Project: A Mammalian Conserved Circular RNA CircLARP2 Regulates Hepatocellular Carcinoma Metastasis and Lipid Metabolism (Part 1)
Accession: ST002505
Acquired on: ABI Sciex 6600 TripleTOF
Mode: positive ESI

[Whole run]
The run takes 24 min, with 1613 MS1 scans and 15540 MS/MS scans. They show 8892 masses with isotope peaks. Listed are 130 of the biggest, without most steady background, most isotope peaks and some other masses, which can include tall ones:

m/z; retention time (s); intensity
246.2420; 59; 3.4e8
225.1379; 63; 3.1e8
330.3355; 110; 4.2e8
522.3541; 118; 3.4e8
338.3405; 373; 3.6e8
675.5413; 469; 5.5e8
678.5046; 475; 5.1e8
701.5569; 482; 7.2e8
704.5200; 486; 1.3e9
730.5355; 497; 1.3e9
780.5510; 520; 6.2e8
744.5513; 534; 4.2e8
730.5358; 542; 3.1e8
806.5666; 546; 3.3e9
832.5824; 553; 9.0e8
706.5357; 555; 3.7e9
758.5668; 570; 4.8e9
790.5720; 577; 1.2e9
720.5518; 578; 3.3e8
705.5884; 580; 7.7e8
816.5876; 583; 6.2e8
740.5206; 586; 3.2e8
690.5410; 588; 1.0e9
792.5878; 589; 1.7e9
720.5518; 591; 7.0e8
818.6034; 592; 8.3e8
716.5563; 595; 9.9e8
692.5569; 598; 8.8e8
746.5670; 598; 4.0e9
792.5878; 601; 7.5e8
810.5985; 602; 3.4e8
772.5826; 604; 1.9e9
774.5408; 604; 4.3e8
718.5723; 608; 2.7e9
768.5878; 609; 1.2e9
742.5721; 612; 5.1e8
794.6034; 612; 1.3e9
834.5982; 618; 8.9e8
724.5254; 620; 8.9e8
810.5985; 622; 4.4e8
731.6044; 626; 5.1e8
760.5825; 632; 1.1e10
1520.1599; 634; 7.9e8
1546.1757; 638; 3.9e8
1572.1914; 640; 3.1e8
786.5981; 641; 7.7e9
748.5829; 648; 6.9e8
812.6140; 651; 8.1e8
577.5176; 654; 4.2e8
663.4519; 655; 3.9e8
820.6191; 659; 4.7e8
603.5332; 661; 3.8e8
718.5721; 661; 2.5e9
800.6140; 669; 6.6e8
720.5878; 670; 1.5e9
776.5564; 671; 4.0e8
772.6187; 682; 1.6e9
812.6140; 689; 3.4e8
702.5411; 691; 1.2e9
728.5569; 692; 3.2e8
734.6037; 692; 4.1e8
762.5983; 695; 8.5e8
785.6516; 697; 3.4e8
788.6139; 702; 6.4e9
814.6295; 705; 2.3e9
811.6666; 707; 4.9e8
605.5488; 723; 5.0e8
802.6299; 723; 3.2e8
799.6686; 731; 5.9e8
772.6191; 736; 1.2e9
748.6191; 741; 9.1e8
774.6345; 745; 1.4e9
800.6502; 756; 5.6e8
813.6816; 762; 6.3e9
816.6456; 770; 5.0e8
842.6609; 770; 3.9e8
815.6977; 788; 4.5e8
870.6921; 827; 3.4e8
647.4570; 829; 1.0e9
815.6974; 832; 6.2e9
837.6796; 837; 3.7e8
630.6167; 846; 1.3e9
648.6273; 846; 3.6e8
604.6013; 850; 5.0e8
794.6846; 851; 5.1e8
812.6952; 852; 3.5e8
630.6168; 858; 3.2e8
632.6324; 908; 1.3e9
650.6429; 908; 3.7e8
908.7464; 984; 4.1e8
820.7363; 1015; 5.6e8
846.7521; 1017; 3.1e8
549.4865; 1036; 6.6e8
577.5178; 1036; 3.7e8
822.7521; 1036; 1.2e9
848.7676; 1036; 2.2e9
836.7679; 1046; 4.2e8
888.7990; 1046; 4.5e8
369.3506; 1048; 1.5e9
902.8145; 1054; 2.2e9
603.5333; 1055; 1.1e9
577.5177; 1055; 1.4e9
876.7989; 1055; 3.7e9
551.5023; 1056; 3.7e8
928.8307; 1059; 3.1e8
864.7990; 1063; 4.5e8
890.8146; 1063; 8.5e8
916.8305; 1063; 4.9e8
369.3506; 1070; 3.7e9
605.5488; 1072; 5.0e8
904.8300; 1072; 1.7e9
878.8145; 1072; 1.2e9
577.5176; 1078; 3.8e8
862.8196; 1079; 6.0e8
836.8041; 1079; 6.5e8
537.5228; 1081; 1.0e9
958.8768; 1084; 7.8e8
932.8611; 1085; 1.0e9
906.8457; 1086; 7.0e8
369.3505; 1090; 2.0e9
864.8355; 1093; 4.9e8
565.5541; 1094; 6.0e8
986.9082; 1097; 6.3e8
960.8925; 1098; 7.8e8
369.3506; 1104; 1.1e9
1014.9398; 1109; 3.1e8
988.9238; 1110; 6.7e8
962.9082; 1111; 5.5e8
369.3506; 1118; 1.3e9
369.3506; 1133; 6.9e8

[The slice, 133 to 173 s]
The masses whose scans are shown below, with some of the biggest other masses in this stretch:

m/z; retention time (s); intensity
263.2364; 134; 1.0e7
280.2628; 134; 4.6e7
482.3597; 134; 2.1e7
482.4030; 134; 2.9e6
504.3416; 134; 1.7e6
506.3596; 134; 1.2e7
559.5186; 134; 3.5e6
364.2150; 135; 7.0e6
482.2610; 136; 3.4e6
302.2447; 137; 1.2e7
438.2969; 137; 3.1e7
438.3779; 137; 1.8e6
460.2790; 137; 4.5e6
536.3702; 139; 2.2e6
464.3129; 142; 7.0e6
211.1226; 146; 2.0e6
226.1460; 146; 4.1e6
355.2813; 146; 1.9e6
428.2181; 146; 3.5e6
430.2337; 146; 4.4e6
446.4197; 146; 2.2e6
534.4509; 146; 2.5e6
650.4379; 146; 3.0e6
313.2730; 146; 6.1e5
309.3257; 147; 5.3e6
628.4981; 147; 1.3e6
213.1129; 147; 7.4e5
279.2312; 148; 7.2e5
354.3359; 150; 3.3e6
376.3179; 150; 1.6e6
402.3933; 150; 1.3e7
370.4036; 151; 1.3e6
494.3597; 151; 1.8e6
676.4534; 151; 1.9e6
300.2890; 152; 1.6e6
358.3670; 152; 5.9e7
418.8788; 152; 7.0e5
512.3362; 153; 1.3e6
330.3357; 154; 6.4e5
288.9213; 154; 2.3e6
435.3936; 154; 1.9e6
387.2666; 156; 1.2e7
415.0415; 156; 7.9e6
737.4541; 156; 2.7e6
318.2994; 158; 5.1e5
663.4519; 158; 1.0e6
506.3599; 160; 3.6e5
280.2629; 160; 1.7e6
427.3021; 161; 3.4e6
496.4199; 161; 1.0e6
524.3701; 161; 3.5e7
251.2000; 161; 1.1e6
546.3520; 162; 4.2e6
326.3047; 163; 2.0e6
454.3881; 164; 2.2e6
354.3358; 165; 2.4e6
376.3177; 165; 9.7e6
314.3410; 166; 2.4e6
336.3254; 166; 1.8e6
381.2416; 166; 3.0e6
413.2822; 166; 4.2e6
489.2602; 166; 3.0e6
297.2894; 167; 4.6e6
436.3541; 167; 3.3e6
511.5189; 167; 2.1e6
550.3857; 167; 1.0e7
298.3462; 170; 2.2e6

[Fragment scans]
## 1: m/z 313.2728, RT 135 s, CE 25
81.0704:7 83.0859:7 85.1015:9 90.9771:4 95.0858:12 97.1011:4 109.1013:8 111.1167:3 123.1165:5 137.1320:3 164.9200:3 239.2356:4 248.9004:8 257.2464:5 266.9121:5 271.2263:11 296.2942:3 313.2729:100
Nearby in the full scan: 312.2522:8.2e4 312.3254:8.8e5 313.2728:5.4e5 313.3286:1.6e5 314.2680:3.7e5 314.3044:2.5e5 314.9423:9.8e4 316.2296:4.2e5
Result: Likely the lipid MG 16:0 (C19H38O4, [M+H-H2O]+).
Peak assignments:
313.2729 precursor
271.2263 C16H31O3+
137.1320 C10H17+
123.1165 C9H15+
111.1167 C8H15+
109.1013 C8H13+
97.1011 C7H13+
95.0858 C7H11+
85.1015 C6H13+
83.0859 C6H11+
81.0704 C6H9+

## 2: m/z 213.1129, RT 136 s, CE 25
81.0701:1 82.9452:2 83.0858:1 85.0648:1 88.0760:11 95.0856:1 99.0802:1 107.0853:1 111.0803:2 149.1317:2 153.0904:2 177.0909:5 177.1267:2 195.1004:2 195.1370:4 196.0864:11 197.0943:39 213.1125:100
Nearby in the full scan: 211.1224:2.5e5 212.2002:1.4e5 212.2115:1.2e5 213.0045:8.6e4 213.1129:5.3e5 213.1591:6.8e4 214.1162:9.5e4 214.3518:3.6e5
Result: C12H13N4+; most likely C12H12N4 as [M+H]+. No structure assigned.
Peak assignments:
213.1125 precursor
197.0943 C12H11N3+•
196.0864 C12H10N3+
Ranked candidates for C12H12N4 [M+H]+:
carbazole-3,6,9-triamine, Nc1ccc2c(c1)c1cc(N)ccc1n2N 0.13
carbazole-2,7,9-triamine, Nc1ccc2c3ccc(N)cc3n(N)c2c1 0.10
5,10-dihydrophenazine-2,8-diamine, Nc1ccc2c(c1)Nc1cc(N)ccc1N2 0.05
biphenylene-2,3,6,7-tetramine, Nc1cc2c(cc1N)-c1cc(N)c(N)cc1-2 0.05
none of these 0.67

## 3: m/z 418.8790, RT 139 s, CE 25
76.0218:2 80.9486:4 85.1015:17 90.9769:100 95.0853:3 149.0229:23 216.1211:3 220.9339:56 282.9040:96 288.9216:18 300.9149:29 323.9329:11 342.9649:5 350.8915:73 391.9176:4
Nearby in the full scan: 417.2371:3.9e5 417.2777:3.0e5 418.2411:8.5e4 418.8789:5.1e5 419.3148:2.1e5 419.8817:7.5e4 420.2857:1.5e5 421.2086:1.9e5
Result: Reads as inorganic or metal-containing ion.

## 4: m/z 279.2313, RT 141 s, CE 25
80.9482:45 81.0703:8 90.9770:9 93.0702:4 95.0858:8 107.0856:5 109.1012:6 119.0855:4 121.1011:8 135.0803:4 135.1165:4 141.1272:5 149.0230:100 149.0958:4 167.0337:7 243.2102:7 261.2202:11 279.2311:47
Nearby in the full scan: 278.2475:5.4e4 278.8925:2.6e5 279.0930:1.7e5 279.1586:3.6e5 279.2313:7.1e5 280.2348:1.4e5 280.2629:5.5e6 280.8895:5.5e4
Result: The ion is C18H31O2+. Much of the strong signal is not assigned to this ion. The spectrum may be mixed.

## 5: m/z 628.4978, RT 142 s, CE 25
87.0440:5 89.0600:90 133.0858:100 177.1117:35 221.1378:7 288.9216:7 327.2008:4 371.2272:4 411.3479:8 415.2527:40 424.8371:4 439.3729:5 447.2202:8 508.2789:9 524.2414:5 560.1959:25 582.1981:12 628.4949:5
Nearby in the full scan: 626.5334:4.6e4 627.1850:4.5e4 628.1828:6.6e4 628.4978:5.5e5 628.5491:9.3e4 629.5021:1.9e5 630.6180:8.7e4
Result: [M+NH4]+ of C32H66O10; a weak lead is CCCCCCCCCCCCCCOCCOCCOCCOCCOCCOCCOCCOCCOCCO or something close to it. Likely class: Organooxygen compounds.
Peak assignments:
628.4949 precursor
415.2527 C18H39O10+
371.2272 C16H35O9+
221.1378 C10H21O5+
177.1117 C8H17O4+
133.0858 C6H13O3+
89.0600 C4H9O2+
87.0440 C4H7O2+

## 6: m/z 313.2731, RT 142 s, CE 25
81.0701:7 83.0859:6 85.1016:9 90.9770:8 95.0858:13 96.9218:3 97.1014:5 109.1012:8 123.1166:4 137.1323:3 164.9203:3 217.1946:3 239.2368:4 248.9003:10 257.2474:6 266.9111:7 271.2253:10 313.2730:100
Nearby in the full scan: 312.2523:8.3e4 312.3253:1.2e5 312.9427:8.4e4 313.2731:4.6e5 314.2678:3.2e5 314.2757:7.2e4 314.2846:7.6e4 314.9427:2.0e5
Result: Likely the lipid MG 16:0 (C19H38O4, [M+H-H2O]+).
Peak assignments:
313.2730 precursor
257.2474 C16H33O2+
239.2368 C16H31O+
217.1946 C16H25+
137.1323 C10H17+
123.1166 C9H15+
109.1012 C8H13+
97.1014 C7H13+
95.0858 C7H11+
85.1016 C6H13+
83.0859 C6H11+
81.0701 C6H9+

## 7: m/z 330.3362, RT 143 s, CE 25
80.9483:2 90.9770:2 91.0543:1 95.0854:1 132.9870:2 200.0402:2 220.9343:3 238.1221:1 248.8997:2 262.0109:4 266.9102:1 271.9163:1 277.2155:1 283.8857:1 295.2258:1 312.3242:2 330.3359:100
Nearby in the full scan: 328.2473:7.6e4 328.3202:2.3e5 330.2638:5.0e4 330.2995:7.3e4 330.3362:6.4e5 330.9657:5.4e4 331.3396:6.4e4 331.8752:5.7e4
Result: Ion formula probably C20H44NO2+. Another ion of the same compound would help confirm this.

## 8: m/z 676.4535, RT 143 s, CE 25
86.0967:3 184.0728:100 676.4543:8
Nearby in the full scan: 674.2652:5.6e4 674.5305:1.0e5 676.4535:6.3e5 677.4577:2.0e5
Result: Ion formula probably C35H67NO9P+.
Peak assignments:
676.4543 precursor
184.0728 C5H15NO4P+

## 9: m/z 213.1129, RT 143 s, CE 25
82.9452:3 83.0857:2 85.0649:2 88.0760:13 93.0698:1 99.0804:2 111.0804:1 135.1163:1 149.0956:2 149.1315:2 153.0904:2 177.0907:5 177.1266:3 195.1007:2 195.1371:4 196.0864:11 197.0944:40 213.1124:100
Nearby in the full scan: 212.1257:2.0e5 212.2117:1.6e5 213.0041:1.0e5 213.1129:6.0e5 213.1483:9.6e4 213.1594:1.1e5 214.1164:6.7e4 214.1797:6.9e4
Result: C12H13N4+; most likely C12H12N4 as [M+H]+. No structure assigned.
Peak assignments:
213.1124 precursor
197.0944 C12H11N3+•
196.0864 C12H10N3+
Ranked candidates for C12H12N4 [M+H]+:
carbazole-3,6,9-triamine, Nc1ccc2c(c1)c1cc(N)ccc1n2N 0.13
carbazole-2,7,9-triamine, Nc1ccc2c3ccc(N)cc3n(N)c2c1 0.10
5,10-dihydrophenazine-2,8-diamine, Nc1ccc2c(c1)Nc1cc(N)ccc1N2 0.05
biphenylene-2,3,6,7-tetramine, Nc1cc2c(cc1N)-c1cc(N)c(N)cc1-2 0.05
none of these 0.67

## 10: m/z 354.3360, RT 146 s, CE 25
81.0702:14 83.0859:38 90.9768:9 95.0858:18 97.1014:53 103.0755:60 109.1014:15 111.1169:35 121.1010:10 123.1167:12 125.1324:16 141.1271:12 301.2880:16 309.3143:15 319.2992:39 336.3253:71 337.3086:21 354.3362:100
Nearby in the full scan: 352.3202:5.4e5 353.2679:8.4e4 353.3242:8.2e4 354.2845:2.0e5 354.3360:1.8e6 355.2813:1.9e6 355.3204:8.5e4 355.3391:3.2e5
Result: The ion is C22H44NO2+.
Peak assignments:
354.3362 precursor
336.3253 C22H42NO+
319.2992 C22H39O+
309.3143 C21H41O+
141.1271 C9H17O+
125.1324 C9H17+
123.1167 C9H15+
121.1010 C9H13+
111.1169 C8H15+
109.1014 C8H13+
103.0755 C5H11O2+
97.1014 C7H13+
95.0858 C7H11+
83.0859 C6H11+
81.0702 C6H9+

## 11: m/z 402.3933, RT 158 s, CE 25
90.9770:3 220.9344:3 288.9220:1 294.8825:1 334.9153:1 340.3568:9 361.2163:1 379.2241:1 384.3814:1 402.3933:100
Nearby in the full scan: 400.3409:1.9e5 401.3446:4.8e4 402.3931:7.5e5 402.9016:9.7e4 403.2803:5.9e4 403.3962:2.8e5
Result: The ion is C24H52NO3+. A better scan would help confirm this.
Peak assignments:
402.3933 precursor
340.3568 C22H46NO+
Ranked candidates:
2-[2-(2-hydroxyethoxy)ethyl-octadecylamino]ethanol, CCCCCCCCCCCCCCCCCCN(CCO)CCOCCO as [M+H]+ 0.10
tris(2-hydroxyethyl)-octadecylazanium, CCCCCCCCCCCCCCCCCC[N+](CCO)(CCO)CCO as [M]+ 0.07
CCCCCCCCCCCCCCCCCC[N+](CO)(CCO)CCCO as [M]+ 0.03
none of these 0.80

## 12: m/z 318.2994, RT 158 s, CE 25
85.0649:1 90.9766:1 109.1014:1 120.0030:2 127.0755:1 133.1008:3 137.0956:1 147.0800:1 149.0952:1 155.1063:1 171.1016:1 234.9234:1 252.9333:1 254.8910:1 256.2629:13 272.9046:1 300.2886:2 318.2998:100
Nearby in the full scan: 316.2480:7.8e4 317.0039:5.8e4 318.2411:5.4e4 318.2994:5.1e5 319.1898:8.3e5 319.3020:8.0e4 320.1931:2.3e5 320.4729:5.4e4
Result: C18H40NO3+; most likely C18H39NO3 as [M+H]+. No structure assigned.
Peak assignments:
318.2998 precursor
256.2629 C16H34NO+
155.1063 C9H15O2+
137.0956 C9H13O+
133.1008 C10H13+
127.0755 C7H11O2+
109.1014 C8H13+
85.0649 C5H9O+

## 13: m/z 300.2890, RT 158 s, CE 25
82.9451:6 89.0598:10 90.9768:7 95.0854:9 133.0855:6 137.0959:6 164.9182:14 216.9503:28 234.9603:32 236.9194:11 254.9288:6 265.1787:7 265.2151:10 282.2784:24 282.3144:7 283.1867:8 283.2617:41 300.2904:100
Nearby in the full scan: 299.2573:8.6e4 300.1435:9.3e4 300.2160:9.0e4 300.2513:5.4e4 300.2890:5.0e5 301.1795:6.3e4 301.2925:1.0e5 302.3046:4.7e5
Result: The ion is C18H38NO2+.

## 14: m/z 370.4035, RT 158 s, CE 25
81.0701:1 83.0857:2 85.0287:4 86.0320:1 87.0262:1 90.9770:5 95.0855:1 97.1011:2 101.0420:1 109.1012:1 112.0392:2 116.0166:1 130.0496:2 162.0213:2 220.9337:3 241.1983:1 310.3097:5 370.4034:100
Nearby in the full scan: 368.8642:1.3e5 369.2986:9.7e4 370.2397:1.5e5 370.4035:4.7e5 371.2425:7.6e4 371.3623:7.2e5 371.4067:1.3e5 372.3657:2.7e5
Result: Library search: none. No formula scored well. Fragments with one fitting formula: 130.0496 C5H8NO3+, 112.0392 C5H6NO2+, 109.1012 C8H13+, 97.1011 C7H13+, 95.0855 C7H11+, 85.0287 C4H5O2+, 83.0857 C6H11+, 81.0701 C6H9+.

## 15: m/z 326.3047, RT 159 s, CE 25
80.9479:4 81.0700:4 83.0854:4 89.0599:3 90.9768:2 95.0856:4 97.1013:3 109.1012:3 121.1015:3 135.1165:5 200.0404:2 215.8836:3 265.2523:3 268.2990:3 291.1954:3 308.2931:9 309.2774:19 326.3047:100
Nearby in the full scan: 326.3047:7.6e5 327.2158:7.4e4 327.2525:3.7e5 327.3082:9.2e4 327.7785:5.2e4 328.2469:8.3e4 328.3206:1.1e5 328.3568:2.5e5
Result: The ion is C20H40NO2+.

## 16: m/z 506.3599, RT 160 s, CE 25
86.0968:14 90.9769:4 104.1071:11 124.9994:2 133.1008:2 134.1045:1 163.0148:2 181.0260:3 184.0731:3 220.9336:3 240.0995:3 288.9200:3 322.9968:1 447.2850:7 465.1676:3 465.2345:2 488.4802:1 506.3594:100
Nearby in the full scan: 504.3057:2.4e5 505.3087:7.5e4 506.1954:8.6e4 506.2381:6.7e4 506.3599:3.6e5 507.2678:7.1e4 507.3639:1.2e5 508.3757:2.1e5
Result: Tentatively the lipid LPC O-18:2 (C26H52NO6P, [M+H]+).
Peak assignments:
506.3594 precursor
240.0995 C8H19NO5P+
184.0731 C5H15NO4P+
181.0260 C5H10O5P+
163.0148 C5H8O4P+
133.1008 C10H13+
124.9994 C2H6O4P+
104.1071 C5H14NO+
86.0968 C5H12N+

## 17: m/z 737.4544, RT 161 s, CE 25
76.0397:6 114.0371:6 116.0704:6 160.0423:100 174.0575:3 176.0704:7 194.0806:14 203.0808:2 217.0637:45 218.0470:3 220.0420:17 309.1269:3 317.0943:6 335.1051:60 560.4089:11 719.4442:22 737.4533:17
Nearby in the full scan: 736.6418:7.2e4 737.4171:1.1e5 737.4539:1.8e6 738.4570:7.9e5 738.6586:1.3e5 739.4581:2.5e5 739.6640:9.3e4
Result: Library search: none. No formula scored well. Neutral losses: H2O to 719.4442. Fragments with one fitting formula: 116.0704 C5H10NO2+, 76.0397 C2H6NO2+.

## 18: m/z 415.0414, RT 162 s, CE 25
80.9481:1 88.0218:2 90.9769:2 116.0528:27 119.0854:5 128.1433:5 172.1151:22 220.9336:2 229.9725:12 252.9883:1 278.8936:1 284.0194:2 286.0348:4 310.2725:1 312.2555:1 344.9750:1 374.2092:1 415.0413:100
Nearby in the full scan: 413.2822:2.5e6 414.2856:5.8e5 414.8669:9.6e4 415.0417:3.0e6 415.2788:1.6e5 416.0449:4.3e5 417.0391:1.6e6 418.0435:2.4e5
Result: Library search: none. No formula scored well. Fragments with one fitting formula: 128.1433 C8H18N+, 119.0854 C9H11+.

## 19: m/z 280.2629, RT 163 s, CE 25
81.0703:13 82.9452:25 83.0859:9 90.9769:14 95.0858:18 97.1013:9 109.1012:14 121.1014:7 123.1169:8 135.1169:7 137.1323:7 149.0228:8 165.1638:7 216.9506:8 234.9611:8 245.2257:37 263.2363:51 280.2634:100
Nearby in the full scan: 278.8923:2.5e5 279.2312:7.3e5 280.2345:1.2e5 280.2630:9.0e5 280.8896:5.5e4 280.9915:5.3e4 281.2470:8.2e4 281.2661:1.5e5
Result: Likely the lipid FA 18:2 amide (C18H33NO, [M+H]+).
Peak assignments:
280.2634 precursor
263.2363 C18H31O+
245.2257 C18H29+
165.1638 C12H21+
137.1323 C10H17+
135.1169 C10H15+
123.1169 C9H15+
121.1014 C9H13+
109.1012 C8H13+
97.1013 C7H13+
95.0858 C7H11+
83.0859 C6H11+
81.0703 C6H9+

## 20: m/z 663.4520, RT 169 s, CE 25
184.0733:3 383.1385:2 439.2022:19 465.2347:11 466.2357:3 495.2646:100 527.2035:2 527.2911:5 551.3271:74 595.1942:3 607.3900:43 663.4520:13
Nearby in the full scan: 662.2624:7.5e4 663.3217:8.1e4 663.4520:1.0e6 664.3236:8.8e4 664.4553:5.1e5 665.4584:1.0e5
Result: Neutral formula C42H63O4P ([M+H]+); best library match Tris(2,4-di-tert-butylphenyl)phosphate, SMILES CC(C)(C)c1ccc(OP(=O)(Oc2ccc(C(C)(C)C)cc2C(C)(C)C)Oc2ccc(C(C)(C)C)cc2C(C)(C)C)c(C(C)(C)C)c1. No standard was run, so an isomer is possible. Class: Organic acids and derivatives > Organic phosphoric acids and derivatives.
Peak assignments:
663.4520 precursor
607.3900 C38H56O4P+
551.3271 C34H48O4P+
495.2646 C30H40O4P+
439.2022 C26H32O4P+

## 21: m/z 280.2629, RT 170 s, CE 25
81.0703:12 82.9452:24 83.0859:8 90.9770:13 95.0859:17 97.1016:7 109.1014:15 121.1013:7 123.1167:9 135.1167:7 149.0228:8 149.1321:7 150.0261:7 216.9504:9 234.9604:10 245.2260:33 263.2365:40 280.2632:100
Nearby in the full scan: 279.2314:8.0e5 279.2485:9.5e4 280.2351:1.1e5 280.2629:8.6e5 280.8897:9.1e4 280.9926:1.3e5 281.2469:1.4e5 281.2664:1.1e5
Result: The ion is C18H34NO+. May be an in-source fragment.
Peak assignments:
280.2632 precursor
263.2365 C18H31O+
245.2260 C18H29+
149.1321 C11H17+
135.1167 C10H15+
123.1167 C9H15+
121.1013 C9H13+
109.1014 C8H13+
97.1016 C7H13+
95.0859 C7H11+
83.0859 C6H11+
81.0703 C6H9+

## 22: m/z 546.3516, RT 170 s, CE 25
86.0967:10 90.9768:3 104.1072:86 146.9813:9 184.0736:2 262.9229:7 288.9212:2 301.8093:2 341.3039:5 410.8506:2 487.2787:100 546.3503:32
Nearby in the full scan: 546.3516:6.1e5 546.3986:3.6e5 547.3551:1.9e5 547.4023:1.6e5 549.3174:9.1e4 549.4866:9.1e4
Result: C26H54NO7P, seen as [M+Na]+: LPC 18:0. Class: lysophosphatidylcholine.
Peak assignments:
546.3503 precursor
487.2787 C23H45NaO7P+
146.9813 C2H5NaO4P+
104.1072 C5H14NO+
86.0967 C5H12N+

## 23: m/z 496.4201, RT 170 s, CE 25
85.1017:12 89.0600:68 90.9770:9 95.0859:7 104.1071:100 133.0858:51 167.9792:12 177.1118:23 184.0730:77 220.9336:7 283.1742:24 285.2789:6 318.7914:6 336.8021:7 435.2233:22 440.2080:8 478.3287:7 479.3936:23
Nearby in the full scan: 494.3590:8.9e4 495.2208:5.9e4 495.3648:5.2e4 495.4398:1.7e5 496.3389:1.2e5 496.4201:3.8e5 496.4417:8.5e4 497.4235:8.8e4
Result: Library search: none. No formula scored well. Fragments with one fitting formula: 133.0858 C6H13O3+, 104.1071 C5H14NO+, 95.0859 C7H11+, 89.0600 C4H9O2+, 85.1017 C6H13+.

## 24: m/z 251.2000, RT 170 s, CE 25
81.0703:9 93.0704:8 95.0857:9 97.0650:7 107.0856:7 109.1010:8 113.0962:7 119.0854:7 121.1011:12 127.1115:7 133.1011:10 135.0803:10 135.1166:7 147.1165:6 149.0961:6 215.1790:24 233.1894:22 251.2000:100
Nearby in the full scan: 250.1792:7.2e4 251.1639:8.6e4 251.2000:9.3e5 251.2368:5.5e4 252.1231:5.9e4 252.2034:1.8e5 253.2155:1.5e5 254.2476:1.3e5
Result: The ion is C16H27O2+.
Peak assignments:
251.2000 precursor
233.1894 C16H25O+
215.1790 C16H23+
149.0961 C10H13O+
147.1165 C11H15+
135.1166 C10H15+
135.0803 C9H11O+
133.1011 C10H13+
127.1115 C8H15O+
121.1011 C9H13+
119.0854 C9H11+
113.0962 C7H13O+
109.1010 C8H13+
107.0856 C8H11+
97.0650 C6H9O+
95.0857 C7H11+
93.0704 C7H9+
81.0703 C6H9+

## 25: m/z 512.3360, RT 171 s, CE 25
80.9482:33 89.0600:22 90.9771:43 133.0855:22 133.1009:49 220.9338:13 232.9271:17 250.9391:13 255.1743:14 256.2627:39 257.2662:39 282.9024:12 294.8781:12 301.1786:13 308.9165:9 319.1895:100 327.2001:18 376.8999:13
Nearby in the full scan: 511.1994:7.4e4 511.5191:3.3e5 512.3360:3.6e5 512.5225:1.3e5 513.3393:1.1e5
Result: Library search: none. No formula scored well. Fragments with one fitting formula: 133.1009 C10H13+, 133.0855 C6H13O3+, 89.0600 C4H9O2+.

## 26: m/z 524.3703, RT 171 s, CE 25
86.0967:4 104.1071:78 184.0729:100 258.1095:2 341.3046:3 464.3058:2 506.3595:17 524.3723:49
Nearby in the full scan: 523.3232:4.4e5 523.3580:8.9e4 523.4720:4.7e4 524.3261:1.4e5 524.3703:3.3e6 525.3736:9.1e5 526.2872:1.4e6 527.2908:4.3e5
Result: Elutes with scan 22, and the two masses fit one molecule, C26H54NO7P, as [M+Na]+ there and [M+H]+ here. lysophosphatidylcholine; LPC 18:0; C26H54NO7P; [M+H]+.
Peak assignments:
524.3723 precursor
506.3595 C26H53NO6P+
184.0729 C5H15NO4P+
104.1071 C5H14NO+
86.0967 C5H12N+

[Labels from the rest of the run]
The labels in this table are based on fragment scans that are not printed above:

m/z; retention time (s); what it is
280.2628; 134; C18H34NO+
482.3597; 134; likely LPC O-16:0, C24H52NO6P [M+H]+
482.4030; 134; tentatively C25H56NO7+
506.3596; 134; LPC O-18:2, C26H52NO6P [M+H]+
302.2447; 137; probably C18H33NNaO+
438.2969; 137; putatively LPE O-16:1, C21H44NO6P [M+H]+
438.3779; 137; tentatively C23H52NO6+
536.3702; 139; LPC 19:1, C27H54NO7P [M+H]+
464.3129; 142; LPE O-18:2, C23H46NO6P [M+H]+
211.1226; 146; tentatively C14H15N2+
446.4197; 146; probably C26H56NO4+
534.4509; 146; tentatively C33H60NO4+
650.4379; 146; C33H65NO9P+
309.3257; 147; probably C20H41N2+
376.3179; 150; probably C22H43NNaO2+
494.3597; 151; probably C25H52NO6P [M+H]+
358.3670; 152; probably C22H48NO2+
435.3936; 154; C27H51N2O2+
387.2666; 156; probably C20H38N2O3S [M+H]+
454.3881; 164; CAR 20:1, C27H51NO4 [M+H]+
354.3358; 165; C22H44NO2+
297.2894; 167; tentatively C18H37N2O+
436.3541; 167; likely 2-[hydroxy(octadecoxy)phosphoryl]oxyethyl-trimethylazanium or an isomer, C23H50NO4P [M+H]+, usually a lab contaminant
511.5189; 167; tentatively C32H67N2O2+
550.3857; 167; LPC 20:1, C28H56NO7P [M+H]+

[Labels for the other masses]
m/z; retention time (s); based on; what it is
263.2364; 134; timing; probably [M+H-NH3]+ of the molecule that gives 280.2628 (C18H33NO)
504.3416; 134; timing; probably [M+Na]+ of the molecule that gives 482.3597 (likely LPC O-16:0)
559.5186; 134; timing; probably [2M+H]+ of the molecule that gives 280.2628 (C18H33NO)
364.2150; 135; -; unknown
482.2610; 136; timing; probably [M+2Na-H]+ of the molecule that gives 438.2969 (putatively LPE O-16:1)
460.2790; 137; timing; probably [M+Na]+ of the molecule that gives 438.2969 (putatively LPE O-16:1)
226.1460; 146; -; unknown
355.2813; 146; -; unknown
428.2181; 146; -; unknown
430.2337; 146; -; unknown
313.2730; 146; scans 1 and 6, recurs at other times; likely MG 16:0, C19H38O4 [M+H-H2O]+ (perhaps background, or a peak's tail)
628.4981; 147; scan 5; tentatively CCCCCCCCCCCCCCOCCOCCOCCOCCOCCOCCOCCOCCOCCO or an isomer, C32H66O10 [M+NH4]+, usually a lab contaminant
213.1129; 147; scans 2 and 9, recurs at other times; probably C12H12N4 [M+H]+ (perhaps background, or a peak's tail)
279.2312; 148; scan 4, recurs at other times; probably C18H31O2+ (the spectrum may be mixed) (perhaps background, or a peak's tail)
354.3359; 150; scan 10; C22H44NO2+
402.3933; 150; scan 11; probably C24H52NO3+
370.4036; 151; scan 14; unknown
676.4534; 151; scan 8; tentatively C35H67NO9P+
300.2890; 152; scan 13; probably C18H38NO2+
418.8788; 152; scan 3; probably an inorganic or metal-containing ion
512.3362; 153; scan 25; unknown
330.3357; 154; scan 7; tentatively C20H44NO2+
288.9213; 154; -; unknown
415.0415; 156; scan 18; unknown
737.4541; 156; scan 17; unknown
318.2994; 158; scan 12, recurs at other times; probably C18H39NO3 [M+H]+ (perhaps background, or a peak's tail)
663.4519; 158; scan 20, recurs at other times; putatively Tris(2,4-di-tert-butylphenyl)phosphate, C42H63O4P [M+H]+, usually a lab contaminant (perhaps background, or a peak's tail)
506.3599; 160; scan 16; tentatively LPC O-18:2, C26H52NO6P [M+H]+
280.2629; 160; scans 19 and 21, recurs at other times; likely FA 18:2 amide, C18H33NO [M+H]+ (perhaps background, or a peak's tail)
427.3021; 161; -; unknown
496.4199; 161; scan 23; unknown
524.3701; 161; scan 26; LPC 18:0, C26H54NO7P [M+H]+
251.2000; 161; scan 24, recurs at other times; C16H27O2+ (perhaps background, or a peak's tail)
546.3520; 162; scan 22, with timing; probably [M+Na]+ of the molecule that gives 524.3701 (LPC 18:0)
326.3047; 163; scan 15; probably C20H40NO2+
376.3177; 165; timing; probably [M+Na]+ of the molecule that gives 354.3358 (C22H43NO2)
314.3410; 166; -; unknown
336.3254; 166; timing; probably [M+H-H2O]+ of the molecule that gives 354.3358 (C22H43NO2)
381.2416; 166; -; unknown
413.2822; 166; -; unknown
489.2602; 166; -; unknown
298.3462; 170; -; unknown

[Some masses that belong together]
- At 134 s, 2 masses probably come from one molecule, likely LPC O-16:0 (C24H52NO6P): 482.3597 [M+H]+ and 504.3416 [M+Na]+.
- At 134 s, 3 masses probably come from one molecule, C18H33NO: 280.2628 [M+H]+, 559.5186 [2M+H]+ and 263.2364 [M+H-NH3]+.
- At 137 s, 3 masses probably come from one molecule, putatively LPE O-16:1 (C21H44NO6P): 438.2969 [M+H]+, 460.2790 [M+Na]+ and 482.2610 [M+2Na-H]+.
- At 161 s, 2 masses probably come from one molecule, LPC 18:0 (C26H54NO7P): 524.3701 [M+H]+ and 546.3520 [M+Na]+.
- At 165 s, 3 masses probably come from one molecule, C22H43NO2: 354.3358 [M+H]+, 376.3177 [M+Na]+ and 336.3254 [M+H-H2O]+.